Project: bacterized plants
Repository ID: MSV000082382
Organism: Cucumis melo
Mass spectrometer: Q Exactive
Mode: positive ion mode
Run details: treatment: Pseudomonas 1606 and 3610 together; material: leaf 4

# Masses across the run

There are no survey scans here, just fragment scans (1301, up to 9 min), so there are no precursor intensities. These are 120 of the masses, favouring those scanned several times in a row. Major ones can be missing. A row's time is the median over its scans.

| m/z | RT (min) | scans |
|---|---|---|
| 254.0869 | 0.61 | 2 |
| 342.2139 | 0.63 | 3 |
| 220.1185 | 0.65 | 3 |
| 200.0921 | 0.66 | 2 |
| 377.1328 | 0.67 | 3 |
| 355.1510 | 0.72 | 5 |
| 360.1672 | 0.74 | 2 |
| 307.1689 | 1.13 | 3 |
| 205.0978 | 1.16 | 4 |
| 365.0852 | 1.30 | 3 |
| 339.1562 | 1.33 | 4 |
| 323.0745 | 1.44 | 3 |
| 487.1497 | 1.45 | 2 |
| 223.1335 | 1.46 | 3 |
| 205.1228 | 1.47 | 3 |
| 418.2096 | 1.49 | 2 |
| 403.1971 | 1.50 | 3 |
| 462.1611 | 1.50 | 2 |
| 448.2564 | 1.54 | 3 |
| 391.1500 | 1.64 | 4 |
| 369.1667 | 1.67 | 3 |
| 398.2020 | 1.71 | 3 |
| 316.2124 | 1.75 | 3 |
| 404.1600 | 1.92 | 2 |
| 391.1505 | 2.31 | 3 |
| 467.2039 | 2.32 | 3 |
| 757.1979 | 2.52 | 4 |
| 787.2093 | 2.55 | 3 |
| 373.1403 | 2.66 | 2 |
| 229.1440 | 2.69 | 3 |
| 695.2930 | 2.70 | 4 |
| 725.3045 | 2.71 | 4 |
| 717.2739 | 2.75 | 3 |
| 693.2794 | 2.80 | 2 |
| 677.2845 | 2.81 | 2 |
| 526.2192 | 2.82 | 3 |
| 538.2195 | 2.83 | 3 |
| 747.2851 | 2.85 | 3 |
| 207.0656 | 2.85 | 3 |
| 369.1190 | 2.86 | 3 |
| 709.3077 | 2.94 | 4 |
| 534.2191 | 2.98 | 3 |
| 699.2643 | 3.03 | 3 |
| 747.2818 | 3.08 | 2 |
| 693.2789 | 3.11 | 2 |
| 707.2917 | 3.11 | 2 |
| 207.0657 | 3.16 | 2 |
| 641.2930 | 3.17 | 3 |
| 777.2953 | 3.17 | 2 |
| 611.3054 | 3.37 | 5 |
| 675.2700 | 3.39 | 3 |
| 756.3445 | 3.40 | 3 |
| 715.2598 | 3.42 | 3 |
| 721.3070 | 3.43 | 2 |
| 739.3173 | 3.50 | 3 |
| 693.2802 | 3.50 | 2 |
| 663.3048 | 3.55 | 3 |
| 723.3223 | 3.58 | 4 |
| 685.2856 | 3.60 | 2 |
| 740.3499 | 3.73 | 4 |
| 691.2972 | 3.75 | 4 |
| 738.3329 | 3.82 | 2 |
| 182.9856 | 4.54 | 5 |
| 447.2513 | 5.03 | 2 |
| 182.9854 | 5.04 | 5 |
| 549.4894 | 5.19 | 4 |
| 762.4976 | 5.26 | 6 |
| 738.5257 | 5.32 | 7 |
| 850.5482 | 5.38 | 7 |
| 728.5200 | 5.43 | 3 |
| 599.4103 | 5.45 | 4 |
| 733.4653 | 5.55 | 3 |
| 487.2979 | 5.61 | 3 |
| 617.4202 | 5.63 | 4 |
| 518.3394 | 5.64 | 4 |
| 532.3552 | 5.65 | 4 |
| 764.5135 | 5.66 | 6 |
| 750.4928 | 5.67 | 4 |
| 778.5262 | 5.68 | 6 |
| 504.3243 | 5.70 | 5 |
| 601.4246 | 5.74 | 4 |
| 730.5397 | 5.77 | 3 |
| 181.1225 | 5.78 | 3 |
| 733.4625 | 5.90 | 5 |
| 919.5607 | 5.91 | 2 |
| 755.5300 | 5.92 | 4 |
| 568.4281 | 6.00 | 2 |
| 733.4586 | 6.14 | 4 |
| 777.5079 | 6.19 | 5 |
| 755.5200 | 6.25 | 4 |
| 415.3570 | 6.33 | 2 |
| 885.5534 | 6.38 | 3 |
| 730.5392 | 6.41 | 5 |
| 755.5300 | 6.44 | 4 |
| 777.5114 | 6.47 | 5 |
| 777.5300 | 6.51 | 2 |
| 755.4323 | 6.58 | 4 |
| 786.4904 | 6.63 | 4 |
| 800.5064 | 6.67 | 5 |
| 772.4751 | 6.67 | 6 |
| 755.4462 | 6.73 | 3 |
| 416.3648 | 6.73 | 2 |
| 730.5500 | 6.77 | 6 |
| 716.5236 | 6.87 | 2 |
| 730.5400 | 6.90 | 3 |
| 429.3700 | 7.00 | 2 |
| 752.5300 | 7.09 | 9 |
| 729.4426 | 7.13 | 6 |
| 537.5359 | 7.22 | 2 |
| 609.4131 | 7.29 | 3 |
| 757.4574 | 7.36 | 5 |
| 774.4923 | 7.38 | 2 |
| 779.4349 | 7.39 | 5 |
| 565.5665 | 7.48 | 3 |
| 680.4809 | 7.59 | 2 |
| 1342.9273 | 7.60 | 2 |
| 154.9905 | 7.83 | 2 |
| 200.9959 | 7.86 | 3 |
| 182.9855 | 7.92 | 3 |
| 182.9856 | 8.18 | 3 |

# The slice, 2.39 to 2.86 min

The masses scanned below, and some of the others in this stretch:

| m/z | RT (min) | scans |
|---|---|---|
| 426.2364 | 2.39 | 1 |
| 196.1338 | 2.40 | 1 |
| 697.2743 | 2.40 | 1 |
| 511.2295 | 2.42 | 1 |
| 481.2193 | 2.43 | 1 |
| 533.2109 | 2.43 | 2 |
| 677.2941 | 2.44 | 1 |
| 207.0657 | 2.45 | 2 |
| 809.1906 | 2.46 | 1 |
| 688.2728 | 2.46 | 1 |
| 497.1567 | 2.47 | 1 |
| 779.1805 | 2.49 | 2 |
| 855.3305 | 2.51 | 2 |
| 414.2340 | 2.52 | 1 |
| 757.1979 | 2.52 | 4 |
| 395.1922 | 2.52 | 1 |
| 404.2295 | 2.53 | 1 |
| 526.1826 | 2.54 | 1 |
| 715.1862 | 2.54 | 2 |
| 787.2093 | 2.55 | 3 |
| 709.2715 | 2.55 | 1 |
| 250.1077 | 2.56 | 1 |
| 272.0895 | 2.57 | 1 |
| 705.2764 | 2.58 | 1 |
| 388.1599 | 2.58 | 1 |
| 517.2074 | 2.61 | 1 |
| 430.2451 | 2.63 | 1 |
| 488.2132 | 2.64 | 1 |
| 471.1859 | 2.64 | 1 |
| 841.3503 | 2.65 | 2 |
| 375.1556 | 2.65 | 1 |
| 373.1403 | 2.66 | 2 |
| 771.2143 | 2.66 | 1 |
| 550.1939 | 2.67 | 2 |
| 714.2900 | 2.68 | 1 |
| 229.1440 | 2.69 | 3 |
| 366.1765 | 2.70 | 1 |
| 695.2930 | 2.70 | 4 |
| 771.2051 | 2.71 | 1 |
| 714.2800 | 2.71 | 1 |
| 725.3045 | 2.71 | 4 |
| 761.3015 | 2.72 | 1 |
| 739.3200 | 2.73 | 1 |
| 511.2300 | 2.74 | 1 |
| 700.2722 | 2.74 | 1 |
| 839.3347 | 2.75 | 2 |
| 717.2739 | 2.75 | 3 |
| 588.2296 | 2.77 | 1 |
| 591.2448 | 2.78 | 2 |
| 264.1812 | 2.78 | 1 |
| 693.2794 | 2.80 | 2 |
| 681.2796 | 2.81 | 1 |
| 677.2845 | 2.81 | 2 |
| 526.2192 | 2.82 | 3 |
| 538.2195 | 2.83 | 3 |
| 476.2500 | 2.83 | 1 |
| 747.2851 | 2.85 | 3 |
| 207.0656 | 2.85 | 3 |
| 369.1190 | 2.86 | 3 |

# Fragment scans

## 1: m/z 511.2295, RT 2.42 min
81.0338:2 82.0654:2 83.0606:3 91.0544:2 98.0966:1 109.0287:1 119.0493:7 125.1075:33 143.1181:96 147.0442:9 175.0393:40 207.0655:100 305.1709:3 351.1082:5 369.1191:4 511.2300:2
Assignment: C24H35N2O10+; most likely C24H34N2O10 as [M+H]+. No structure assigned.
Annotated peaks: 119.0493 C8H7O+ | 125.1075 C7H13N2+ | 143.1181 C7H15N2O+ | 147.0442 C9H7O2+ | 175.0393 C10H7O3+ | 207.0655 C11H11O4+ | 351.1082 C17H19O8+ | 511.2300 C24H35N2O10+ (precursor)

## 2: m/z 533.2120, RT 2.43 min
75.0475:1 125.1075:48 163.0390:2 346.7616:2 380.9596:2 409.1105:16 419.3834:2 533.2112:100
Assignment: Appears at about the same time as scan 1, and together they fit one molecule, C24H34N2O10, as [M+H]+ there and [M+Na]+ here. The ion is then C24H34N2NaO10+.
Annotated peaks: 125.1075 C7H13N2+ | 409.1105 C17H22NaO10+ | 533.2112 C24H34N2NaO10+ (precursor)

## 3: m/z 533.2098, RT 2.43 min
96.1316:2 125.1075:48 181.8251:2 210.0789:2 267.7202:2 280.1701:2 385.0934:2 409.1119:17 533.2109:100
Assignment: Appears at about the same time as scan 1, and together they fit one molecule, C24H34N2O10, as [M+H]+ there and [M+Na]+ here. The ion is then C24H34N2NaO10+.
Annotated peaks: 125.1075 C7H13N2+ | 533.2109 C24H34N2NaO10+ (precursor)

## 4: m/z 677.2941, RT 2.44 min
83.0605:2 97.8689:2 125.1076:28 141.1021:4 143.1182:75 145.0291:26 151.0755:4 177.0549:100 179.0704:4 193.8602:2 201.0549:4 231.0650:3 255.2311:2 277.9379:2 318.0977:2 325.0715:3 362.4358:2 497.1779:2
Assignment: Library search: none. Formula: undetermined. Fragments with one fitting formula: 143.1182 C7H15N2O+, 125.1076 C7H13N2+.

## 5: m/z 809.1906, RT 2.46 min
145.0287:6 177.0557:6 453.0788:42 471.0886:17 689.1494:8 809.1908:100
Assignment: C37H38NaO19+; most likely C37H38O19 as [M+Na]+. No structure assigned. Class: Flavonoids.
Candidates for C37H38O19 [M+Na]+, with the chance of each: COc1cc(C=CC(=O)OCC2OC(OC3C(c4c(O)cc5oc(-c6ccc(O)c(O)c6)cc(=O)c5c4O)OC(CO)C(O)C3O)C(O)C(O)C2O)ccc1O: 0.10 | not listed: 0.90
Annotated peaks: 145.0287 C9H5O2+ | 177.0557 C10H9O3+ | 453.0788 C21H18NaO10+ | 471.0886 C21H20NaO11+ | 809.1908 C37H38NaO19+ (precursor)

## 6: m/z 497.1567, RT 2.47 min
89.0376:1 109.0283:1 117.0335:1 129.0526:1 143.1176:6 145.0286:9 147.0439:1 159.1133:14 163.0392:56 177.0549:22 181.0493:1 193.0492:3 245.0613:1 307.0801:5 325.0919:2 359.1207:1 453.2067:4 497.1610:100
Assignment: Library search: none. Candidate ion formulas, none certain: C25H25N2O9+ 0.51. Under C25H25N2O9+: fragments: 193.0492 C10H9O4+, 177.0549 C10H9O3+, 163.0392 C9H7O3+, 159.1133 C7H15N2O2+, 145.0286 C9H5O2+, 143.1176 C7H15N2O+.

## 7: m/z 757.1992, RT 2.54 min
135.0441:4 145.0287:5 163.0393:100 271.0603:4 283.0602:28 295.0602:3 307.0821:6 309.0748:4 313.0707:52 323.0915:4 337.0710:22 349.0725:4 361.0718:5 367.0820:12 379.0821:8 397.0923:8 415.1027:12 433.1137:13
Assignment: Tentatively O=C(C=Cc1ccc(O)c(O)c1)OCC1OC(OC2C(c3c(O)cc4oc(-c5ccc(O)cc5)cc(=O)c4c3O)OC(CO)C(O)C2O)C(O)C(O)C1O or a related isomer (C36H36O18, [M+H]+). Class: Flavonoids.
Candidates for C36H36O18 [M+H]+, with the chance of each: O=C(C=Cc1ccc(O)c(O)c1)OCC1OC(OC2C(c3c(O)cc4oc(-c5ccc(O)cc5)cc(=O)c4c3O)OC(CO)C(O)C2O)C(O)C(O)C1O: 0.23 | Isovitexin 7-O-(6'''-caffeoyl)-glucopyranoside, O=C(C=Cc1ccc(O)c(O)c1)OCC1OC(Oc2cc3oc(-c4ccc(O)cc4)cc(=O)c3c(O)c2C2OC(CO)C(O)C(O)C2O)C(O)C(O)C1O: 0.08 | not listed: 0.69
Annotated peaks: 145.0287 C9H5O2+ | 163.0393 C9H7O3+ | 271.0603 C15H11O5+ | 283.0602 C16H11O5+ | 307.0821 C15H15O7+ | 313.0707 C17H13O6+ | 337.0710 C19H13O6+ | 361.0718 C21H13O6+ | 367.0820 C20H15O7+ | 379.0821 C21H15O7+ | 397.0923 C21H17O8+ | 415.1027 C21H19O9+ | 433.1137 C21H21O10+

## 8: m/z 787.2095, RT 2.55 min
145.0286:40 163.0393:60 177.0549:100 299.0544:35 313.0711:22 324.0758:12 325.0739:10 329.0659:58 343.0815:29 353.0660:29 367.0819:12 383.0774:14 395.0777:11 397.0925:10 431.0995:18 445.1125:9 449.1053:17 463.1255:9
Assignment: C37H39O19+; most likely C37H38O19 as [M+H]+. No structure assigned. Class: Flavonoids.
Candidates for C37H38O19 [M+H]+, with the chance of each: COc1cc(C=CC(=O)OCC2OC(OC3C(c4c(O)cc5oc(-c6ccc(O)c(O)c6)cc(=O)c5c4O)OC(CO)C(O)C3O)C(O)C(O)C2O)ccc1O: 0.16 | 7-O-(6-feruoylglucosyl)isoorientin, COc1cc(C=CC(=O)OCC2OC(Oc3cc4oc(-c5ccc(O)c(O)c5)cc(=O)c4c(O)c3C3OC(CO)C(O)C(O)C3O)C(O)C(O)C2O)ccc1O: 0.08 | not listed: 0.76
Annotated peaks: 145.0286 C9H5O2+ | 163.0393 C9H7O3+ | 177.0549 C10H9O3+ | 299.0544 C16H11O6+ | 313.0711 C17H13O6+ | 329.0659 C17H13O7+ | 343.0815 C18H15O7+ | 353.0660 C19H13O7+ | 367.0819 C20H15O7+ | 383.0774 C20H15O8+ | 395.0777 C21H15O8+ | 397.0925 C21H17O8+ | 431.0995 C21H19O10+ | 445.1125 C22H21O10+ | 463.1255 C22H23O11+

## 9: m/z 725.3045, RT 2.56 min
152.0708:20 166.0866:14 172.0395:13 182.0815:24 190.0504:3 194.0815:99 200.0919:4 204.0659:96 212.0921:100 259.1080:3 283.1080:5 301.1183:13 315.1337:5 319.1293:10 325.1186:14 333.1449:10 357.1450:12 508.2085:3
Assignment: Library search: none. Candidate ion formulas, none certain: C36H45N4O12+ 0.10. Fragments with one fitting formula: 152.0708 C8H10NO2+.

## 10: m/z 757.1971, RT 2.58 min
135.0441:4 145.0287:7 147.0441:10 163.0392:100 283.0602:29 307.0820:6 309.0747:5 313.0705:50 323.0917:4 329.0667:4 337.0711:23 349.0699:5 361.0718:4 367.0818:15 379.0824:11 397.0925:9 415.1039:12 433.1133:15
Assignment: Tentatively O=C(C=Cc1ccc(O)c(O)c1)OCC1OC(OC2C(c3c(O)cc4oc(-c5ccc(O)cc5)cc(=O)c4c3O)OC(CO)C(O)C2O)C(O)C(O)C1O or a related isomer (C36H36O18, [M+H]+). Class: Flavonoids.
Candidates for C36H36O18 [M+H]+, with the chance of each: O=C(C=Cc1ccc(O)c(O)c1)OCC1OC(OC2C(c3c(O)cc4oc(-c5ccc(O)cc5)cc(=O)c4c3O)OC(CO)C(O)C2O)C(O)C(O)C1O: 0.23 | Isovitexin 7-O-(6'''-caffeoyl)-glucopyranoside, O=C(C=Cc1ccc(O)c(O)c1)OCC1OC(Oc2cc3oc(-c4ccc(O)cc4)cc(=O)c3c(O)c2C2OC(CO)C(O)C(O)C2O)C(O)C(O)C1O: 0.08 | not listed: 0.69
Annotated peaks: 145.0287 C9H5O2+ | 147.0441 C9H7O2+ | 163.0392 C9H7O3+ | 283.0602 C16H11O5+ | 307.0820 C15H15O7+ | 313.0705 C17H13O6+ | 329.0667 C17H13O7+ | 337.0711 C19H13O6+ | 349.0699 C20H13O6+ | 361.0718 C21H13O6+ | 367.0818 C20H15O7+ | 379.0824 C21H15O7+ | 397.0925 C21H17O8+ | 415.1039 C21H19O9+ | 433.1133 C21H21O10+

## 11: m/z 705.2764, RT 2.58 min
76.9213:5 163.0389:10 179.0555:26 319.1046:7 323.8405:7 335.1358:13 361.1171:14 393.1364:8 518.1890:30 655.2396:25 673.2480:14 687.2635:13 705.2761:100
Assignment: Formula only (level 4): C34H39F3N4O9, [M+H]+.
Annotated peaks: 163.0389 C9H7O3+ | 179.0555 C6H11O6+ | 518.1890 C26H27F3N3O5+ | 655.2396 C33H34F3N4O7+ | 673.2480 C33H36F3N4O8+ | 687.2635 C34H38F3N4O8+ | 705.2761 C34H40F3N4O9+ (precursor)

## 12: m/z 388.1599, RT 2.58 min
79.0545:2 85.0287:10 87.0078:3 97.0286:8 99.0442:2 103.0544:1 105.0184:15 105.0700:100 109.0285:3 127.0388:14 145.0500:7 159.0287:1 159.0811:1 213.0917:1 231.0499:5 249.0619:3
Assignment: C17H26NO9+; most likely C17H22O9 as [M+NH4]+. No structure assigned.
Candidates for C17H22O9 [M+NH4]+, with the chance of each: CC(OC1OC(COC(=O)CC(=O)O)C(O)C(O)C1O)c1ccccc1 (in silico): 0.19 | O=C(O)CC(=O)OCC1OC(OCCc2ccccc2)C(O)C(O)C1O (in silico): 0.03 | not listed: 0.78
Annotated peaks: 85.0287 C4H5O2+ | 97.0286 C5H5O2+ | 105.0184 C3H5O4+ | 105.0700 C8H9+ | 127.0388 C6H7O3+ | 145.0500 C6H9O4+ | 231.0499 C9H11O7+

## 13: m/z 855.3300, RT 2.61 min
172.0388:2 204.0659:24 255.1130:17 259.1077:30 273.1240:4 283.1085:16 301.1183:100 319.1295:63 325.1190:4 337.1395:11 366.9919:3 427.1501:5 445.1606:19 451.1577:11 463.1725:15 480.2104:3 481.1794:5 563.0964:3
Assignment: C41H51N4O16+; most likely C41H50N4O16 as [M+H]+. No structure assigned.
Annotated peaks: 204.0659 C11H10NO3+ | 255.1130 C15H15N2O2+ | 259.1077 C14H15N2O3+ | 273.1240 C15H17N2O3+ | 283.1085 C16H15N2O3+ | 301.1183 C16H17N2O4+ | 319.1295 C16H19N2O5+ | 337.1395 C16H21N2O6+ | 463.1725 C22H27N2O9+ | 481.1794 C17H29N4O12+

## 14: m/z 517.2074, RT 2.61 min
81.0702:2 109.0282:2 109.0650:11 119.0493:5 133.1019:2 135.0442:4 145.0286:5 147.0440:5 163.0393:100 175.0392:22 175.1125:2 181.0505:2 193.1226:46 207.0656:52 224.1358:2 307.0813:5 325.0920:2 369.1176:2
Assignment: Ion formula C27H33O10+; adduct and structure open.
Annotated peaks: 109.0650 C7H9O+ | 119.0493 C8H7O+ | 135.0442 C8H7O2+ | 145.0286 C9H5O2+ | 147.0440 C9H7O2+ | 163.0393 C9H7O3+ | 175.0392 C10H7O3+ | 193.1226 C12H17O2+ | 207.0656 C11H11O4+ | 307.0813 C15H15O7+

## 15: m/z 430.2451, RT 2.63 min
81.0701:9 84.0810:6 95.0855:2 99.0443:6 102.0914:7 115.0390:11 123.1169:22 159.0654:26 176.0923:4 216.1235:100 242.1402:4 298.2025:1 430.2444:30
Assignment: Likely COC(=O)CCC(=O)OCCN1C(C)(C)CC(OC(=O)CCC(=O)OC)CC1(C)C (C21H35NO8, [M+H]+). Class: Carboxylic acids and derivatives.
Candidates for C21H35NO8 [M+H]+, with the chance of each: COC(=O)CCC(=O)OCCN1C(C)(C)CC(OC(=O)CCC(=O)OC)CC1(C)C: 0.78 | not listed: 0.22
Annotated peaks: 81.0701 C6H9+ | 84.0810 C5H10N+ tetrahydropyridinium (piperidine type) | 99.0443 C5H7O2+ | 102.0914 C5H12NO+ | 115.0390 C5H7O3+ | 123.1169 C9H15+ | 159.0654 C7H11O4+ | 216.1235 C10H18NO4+ | 430.2444 C21H36NO8+ (precursor)

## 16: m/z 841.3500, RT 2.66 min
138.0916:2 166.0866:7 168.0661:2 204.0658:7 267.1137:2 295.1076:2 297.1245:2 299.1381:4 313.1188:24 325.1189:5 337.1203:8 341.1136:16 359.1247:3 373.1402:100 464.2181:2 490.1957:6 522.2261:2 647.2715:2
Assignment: C41H53N4O15+; most likely C41H52N4O15 as [M+H]+. No structure assigned. Class: Tetrapyrroles and derivatives. A better scan would help confirm this.
Candidates for C41H52N4O15 [M+H]+, with the chance of each: COC(=O)C1C(=O)c2c([nH]c(Cc3[nH]c(C=O)c(C)c3CCOC3OC(CO)C(O)C(O)C3O)c2C)C1c1[nH]c(CC2NC(=O)C(C(O)CO)=C2C)c(C)c1CCC(=O)O: 0.39 | not listed: 0.61
Annotated peaks: 166.0866 C9H12NO2+ | 204.0658 C11H10NO3+ | 313.1188 C17H17N2O4+ | 325.1189 C18H17N2O4+ | 337.1203 C7H21N4O11+ | 341.1136 C18H17N2O5+ | 373.1402 C19H21N2O6+

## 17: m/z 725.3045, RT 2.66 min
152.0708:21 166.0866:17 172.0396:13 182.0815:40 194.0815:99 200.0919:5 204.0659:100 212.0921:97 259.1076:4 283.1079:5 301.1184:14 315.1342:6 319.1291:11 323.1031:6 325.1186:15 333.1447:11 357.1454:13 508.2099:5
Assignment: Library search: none. Candidate ion formulas, none certain: C36H45N4O12+ 0.10. Fragments with one fitting formula: 152.0708 C8H10NO2+.

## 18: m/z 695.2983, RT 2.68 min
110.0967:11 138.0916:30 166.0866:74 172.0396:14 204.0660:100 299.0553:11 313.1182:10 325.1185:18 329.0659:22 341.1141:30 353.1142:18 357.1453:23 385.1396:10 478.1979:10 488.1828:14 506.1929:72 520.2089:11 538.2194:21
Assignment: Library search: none. Candidate ion formulas, none certain: C40H43N2O9+ 0.15. Fragments with one fitting formula: 138.0916 C8H12NO+, 110.0967 C7H12N+.

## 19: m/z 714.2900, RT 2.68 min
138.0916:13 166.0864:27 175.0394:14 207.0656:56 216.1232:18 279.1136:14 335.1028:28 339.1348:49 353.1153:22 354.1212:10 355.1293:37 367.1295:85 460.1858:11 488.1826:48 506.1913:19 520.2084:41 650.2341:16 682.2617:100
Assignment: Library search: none. Formula: undetermined. Mass differences fit CH4O to 682.2617. Fragments with one fitting formula: 138.0916 C8H12NO+.

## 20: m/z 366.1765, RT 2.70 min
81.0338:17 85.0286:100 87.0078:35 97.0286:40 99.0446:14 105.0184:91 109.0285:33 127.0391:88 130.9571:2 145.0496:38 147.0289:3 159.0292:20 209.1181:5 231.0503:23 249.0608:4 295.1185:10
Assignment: C15H28NO9+; most likely C15H24O9 as [M+NH4]+. No structure assigned.
Candidates for C15H24O9 [M+NH4]+, with the chance of each: CCC=CCCOC1OC(COC(=O)CC(=O)O)C(O)C(O)C1O: 0.43 | not listed: 0.57
Annotated peaks: 81.0338 C5H5O+ | 85.0286 C4H5O2+ | 87.0078 C3H3O3+ | 97.0286 C5H5O2+ | 99.0446 C5H7O2+ | 105.0184 C3H5O4+ | 109.0285 C6H5O2+ | 127.0391 C6H7O3+ | 145.0496 C6H9O4+ | 159.0292 C6H7O5+ | 209.1181 C12H17O3+ | 295.1185 C15H19O6+

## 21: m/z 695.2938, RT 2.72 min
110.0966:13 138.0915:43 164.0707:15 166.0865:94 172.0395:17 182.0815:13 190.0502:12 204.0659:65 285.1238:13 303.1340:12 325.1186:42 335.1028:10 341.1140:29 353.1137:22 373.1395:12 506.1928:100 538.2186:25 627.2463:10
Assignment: C35H43N4O11+; most likely C35H42N4O11 as [M+H]+. No structure assigned.
Annotated peaks: 110.0966 C7H12N+ | 138.0915 C8H12NO+ | 164.0707 C9H10NO2+ | 166.0865 C9H12NO2+ | 172.0395 C10H6NO2+ | 182.0815 C9H12NO3+ | 190.0502 C10H8NO3+ | 204.0659 C11H10NO3+ | 285.1238 C16H17N2O3+ | 303.1340 C16H19N2O4+ | 325.1186 C18H17N2O4+ | 335.1028 C19H15N2O4+ | 341.1140 C18H17N2O5+ | 353.1137 C19H17N2O5+ | 373.1395 C19H21N2O6+ | 506.1928 C27H28N3O7+ | 538.2186 C28H32N3O8+ | 627.2463 C34H35N4O8+

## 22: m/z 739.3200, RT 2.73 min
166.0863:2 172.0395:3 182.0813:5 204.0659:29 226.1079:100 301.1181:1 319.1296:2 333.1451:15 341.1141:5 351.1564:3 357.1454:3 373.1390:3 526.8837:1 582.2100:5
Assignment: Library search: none. Candidate ion formulas, none certain: C37H47N4O12+ 0.11.

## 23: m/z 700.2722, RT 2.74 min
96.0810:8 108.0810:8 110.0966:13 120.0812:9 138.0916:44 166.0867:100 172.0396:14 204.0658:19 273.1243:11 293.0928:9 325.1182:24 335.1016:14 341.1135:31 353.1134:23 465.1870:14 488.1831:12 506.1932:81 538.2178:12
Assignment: Ion formula probably C34H42N3O13+.
Annotated peaks: 96.0810 C6H10N+ | 108.0810 C7H10N+ | 110.0966 C7H12N+ | 120.0812 C8H10N+ | 138.0916 C8H12NO+ | 166.0867 C9H12NO2+ | 172.0396 C10H6NO2+ | 204.0658 C11H10NO3+ | 273.1243 C15H17N2O3+ | 293.0928 C17H13N2O3+ | 325.1182 C18H17N2O4+ | 335.1016 C16H17NO7+• | 341.1135 C18H17N2O5+ | 353.1134 C19H17N2O5+ | 465.1870 C22H29N2O9+ | 488.1831 C27H26N3O6+ | 506.1932 C27H28N3O7+ | 538.2178 C28H32N3O8+

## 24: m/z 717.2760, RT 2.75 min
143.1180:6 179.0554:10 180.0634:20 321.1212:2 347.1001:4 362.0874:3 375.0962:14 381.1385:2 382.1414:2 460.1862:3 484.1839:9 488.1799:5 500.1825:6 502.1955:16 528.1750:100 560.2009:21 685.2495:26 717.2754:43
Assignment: Comes out with scan 21, and the two masses fit one molecule, C35H42N4O11, as [M+H]+ there and [M+Na]+ here. So this ion is probably C35H42N4NaO11+.
Annotated peaks: 143.1180 C7H15N2O+ | 179.0554 C6H11O6+ | 180.0634 C7H11NNaO3+ | 375.0962 C19H16N2NaO5+ | 488.1799 C25H27N3NaO6+ | 500.1825 C28H26N3O6+ | 502.1955 C26H29N3NaO6+ | 528.1750 C27H27N3NaO7+ | 560.2009 C28H31N3NaO8+ | 685.2495 C34H38N4NaO10+ | 717.2754 C35H42N4NaO11+ (precursor)

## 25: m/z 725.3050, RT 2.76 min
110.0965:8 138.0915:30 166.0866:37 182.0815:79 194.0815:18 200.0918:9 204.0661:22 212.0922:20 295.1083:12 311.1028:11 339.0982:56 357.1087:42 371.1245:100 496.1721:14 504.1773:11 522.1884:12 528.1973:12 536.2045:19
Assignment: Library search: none. Formula: undetermined. Fragments with one fitting formula: 138.0915 C8H12NO+, 110.0965 C7H12N+.

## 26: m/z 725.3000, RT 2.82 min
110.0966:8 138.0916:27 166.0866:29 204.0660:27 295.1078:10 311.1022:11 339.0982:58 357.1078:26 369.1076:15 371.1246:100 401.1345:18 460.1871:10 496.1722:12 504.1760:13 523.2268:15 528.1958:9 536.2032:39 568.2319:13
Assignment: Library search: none. Formula: undetermined. Fragments with one fitting formula: 138.0916 C8H12NO+, 110.0966 C7H12N+.

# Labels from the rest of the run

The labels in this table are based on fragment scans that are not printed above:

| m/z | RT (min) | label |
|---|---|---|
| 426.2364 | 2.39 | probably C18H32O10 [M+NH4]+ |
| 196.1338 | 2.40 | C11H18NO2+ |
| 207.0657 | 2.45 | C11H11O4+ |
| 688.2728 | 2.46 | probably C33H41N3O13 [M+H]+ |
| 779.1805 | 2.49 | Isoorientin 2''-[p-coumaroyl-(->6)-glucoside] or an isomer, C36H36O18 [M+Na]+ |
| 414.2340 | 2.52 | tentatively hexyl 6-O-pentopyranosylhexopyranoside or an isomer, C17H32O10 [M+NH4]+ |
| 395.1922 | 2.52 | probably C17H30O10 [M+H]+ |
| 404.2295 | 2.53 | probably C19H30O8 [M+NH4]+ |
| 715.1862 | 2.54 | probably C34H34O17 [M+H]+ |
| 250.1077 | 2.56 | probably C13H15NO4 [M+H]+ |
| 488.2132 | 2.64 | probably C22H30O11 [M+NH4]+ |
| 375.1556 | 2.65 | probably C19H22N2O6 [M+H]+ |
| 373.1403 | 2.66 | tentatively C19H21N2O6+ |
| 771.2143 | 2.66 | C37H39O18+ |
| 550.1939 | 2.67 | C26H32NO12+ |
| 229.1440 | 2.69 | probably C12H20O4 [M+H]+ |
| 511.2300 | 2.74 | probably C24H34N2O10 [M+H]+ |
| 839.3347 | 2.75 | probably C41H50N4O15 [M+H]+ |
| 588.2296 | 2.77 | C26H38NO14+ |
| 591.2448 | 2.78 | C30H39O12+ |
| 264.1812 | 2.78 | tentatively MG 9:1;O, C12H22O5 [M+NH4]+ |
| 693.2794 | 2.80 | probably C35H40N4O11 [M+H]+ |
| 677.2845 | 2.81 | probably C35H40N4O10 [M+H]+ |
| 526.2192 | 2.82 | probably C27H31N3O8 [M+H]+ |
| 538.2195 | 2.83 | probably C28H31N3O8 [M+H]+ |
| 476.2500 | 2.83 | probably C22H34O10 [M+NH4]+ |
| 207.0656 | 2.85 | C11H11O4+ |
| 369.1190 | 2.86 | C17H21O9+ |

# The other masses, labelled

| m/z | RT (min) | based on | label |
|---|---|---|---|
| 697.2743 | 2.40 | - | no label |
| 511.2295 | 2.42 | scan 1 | probably C24H34N2O10 [M+H]+ |
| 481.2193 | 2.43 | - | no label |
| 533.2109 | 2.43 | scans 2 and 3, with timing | probably [M+Na]+ of the molecule that gives 511.2295 (C24H34N2O10) |
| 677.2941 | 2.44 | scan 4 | no label |
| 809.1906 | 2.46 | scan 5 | probably C37H38O19 [M+Na]+ |
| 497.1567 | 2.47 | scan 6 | no label |
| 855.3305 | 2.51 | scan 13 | probably C41H50N4O16 [M+H]+ |
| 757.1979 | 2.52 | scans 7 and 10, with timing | tentatively O=C(C=Cc1ccc(O)c(O)c1)OCC1OC(OC2C(c3c(O)cc4oc(-c5ccc(O)cc5)cc(=O)c4c3O)OC(CO)C(O)C2O)C(O)C(O)C1O or an isomer, C36H36O18 [M+H]+, though it may just be [M+H]+ of the molecule that gives 779.1805 (C36H36O18) |
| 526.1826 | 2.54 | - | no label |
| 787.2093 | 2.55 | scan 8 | probably C37H38O19 [M+H]+ |
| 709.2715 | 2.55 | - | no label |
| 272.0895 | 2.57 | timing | probably [M+Na]+ of the molecule that gives 250.1077 (C13H15NO4) |
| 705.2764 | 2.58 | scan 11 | probably C34H39F3N4O9 [M+H]+ |
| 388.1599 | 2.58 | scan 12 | probably C17H22O9 [M+NH4]+ |
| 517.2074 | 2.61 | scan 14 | C27H33O10+ |
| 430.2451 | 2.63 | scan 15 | likely COC(=O)CCC(=O)OCCN1C(C)(C)CC(OC(=O)CCC(=O)OC)CC1(C)C, C21H35NO8 [M+H]+, usually a lab contaminant |
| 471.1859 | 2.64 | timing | probably [M+H]+ of the molecule that gives 488.2132 (C22H30O11) |
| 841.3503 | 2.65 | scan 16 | probably C41H52N4O15 [M+H]+ |
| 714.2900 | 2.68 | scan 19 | no label |
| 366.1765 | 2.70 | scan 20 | probably C15H24O9 [M+NH4]+ |
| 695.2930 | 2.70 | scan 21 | probably C35H42N4O11 [M+H]+ |
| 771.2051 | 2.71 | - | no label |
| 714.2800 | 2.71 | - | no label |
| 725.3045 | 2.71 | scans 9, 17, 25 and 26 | no label |
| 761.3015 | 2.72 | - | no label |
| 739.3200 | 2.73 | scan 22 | no label |
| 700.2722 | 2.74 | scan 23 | tentatively C34H42N3O13+ |
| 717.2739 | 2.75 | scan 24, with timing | probably [M+Na]+ of the molecule that gives 695.2930 (C35H42N4O11) |
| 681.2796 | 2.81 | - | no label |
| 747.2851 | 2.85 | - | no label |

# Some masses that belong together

- At 2.42 min, 2 masses probably come from one molecule, C24H34N2O10: 511.2295 [M+H]+ and 533.2109 [M+Na]+.
- At 2.56 min, 2 masses probably come from one molecule, C13H15NO4: 250.1077 [M+H]+ and 272.0895 [M+Na]+.
- At 2.64 min, 2 masses probably come from one molecule, C22H30O11: 488.2132 [M+NH4]+ and 471.1859 [M+H]+.
- At 2.70 min, 2 masses probably come from one molecule, C35H42N4O11: 695.2930 [M+H]+ and 717.2739 [M+Na]+.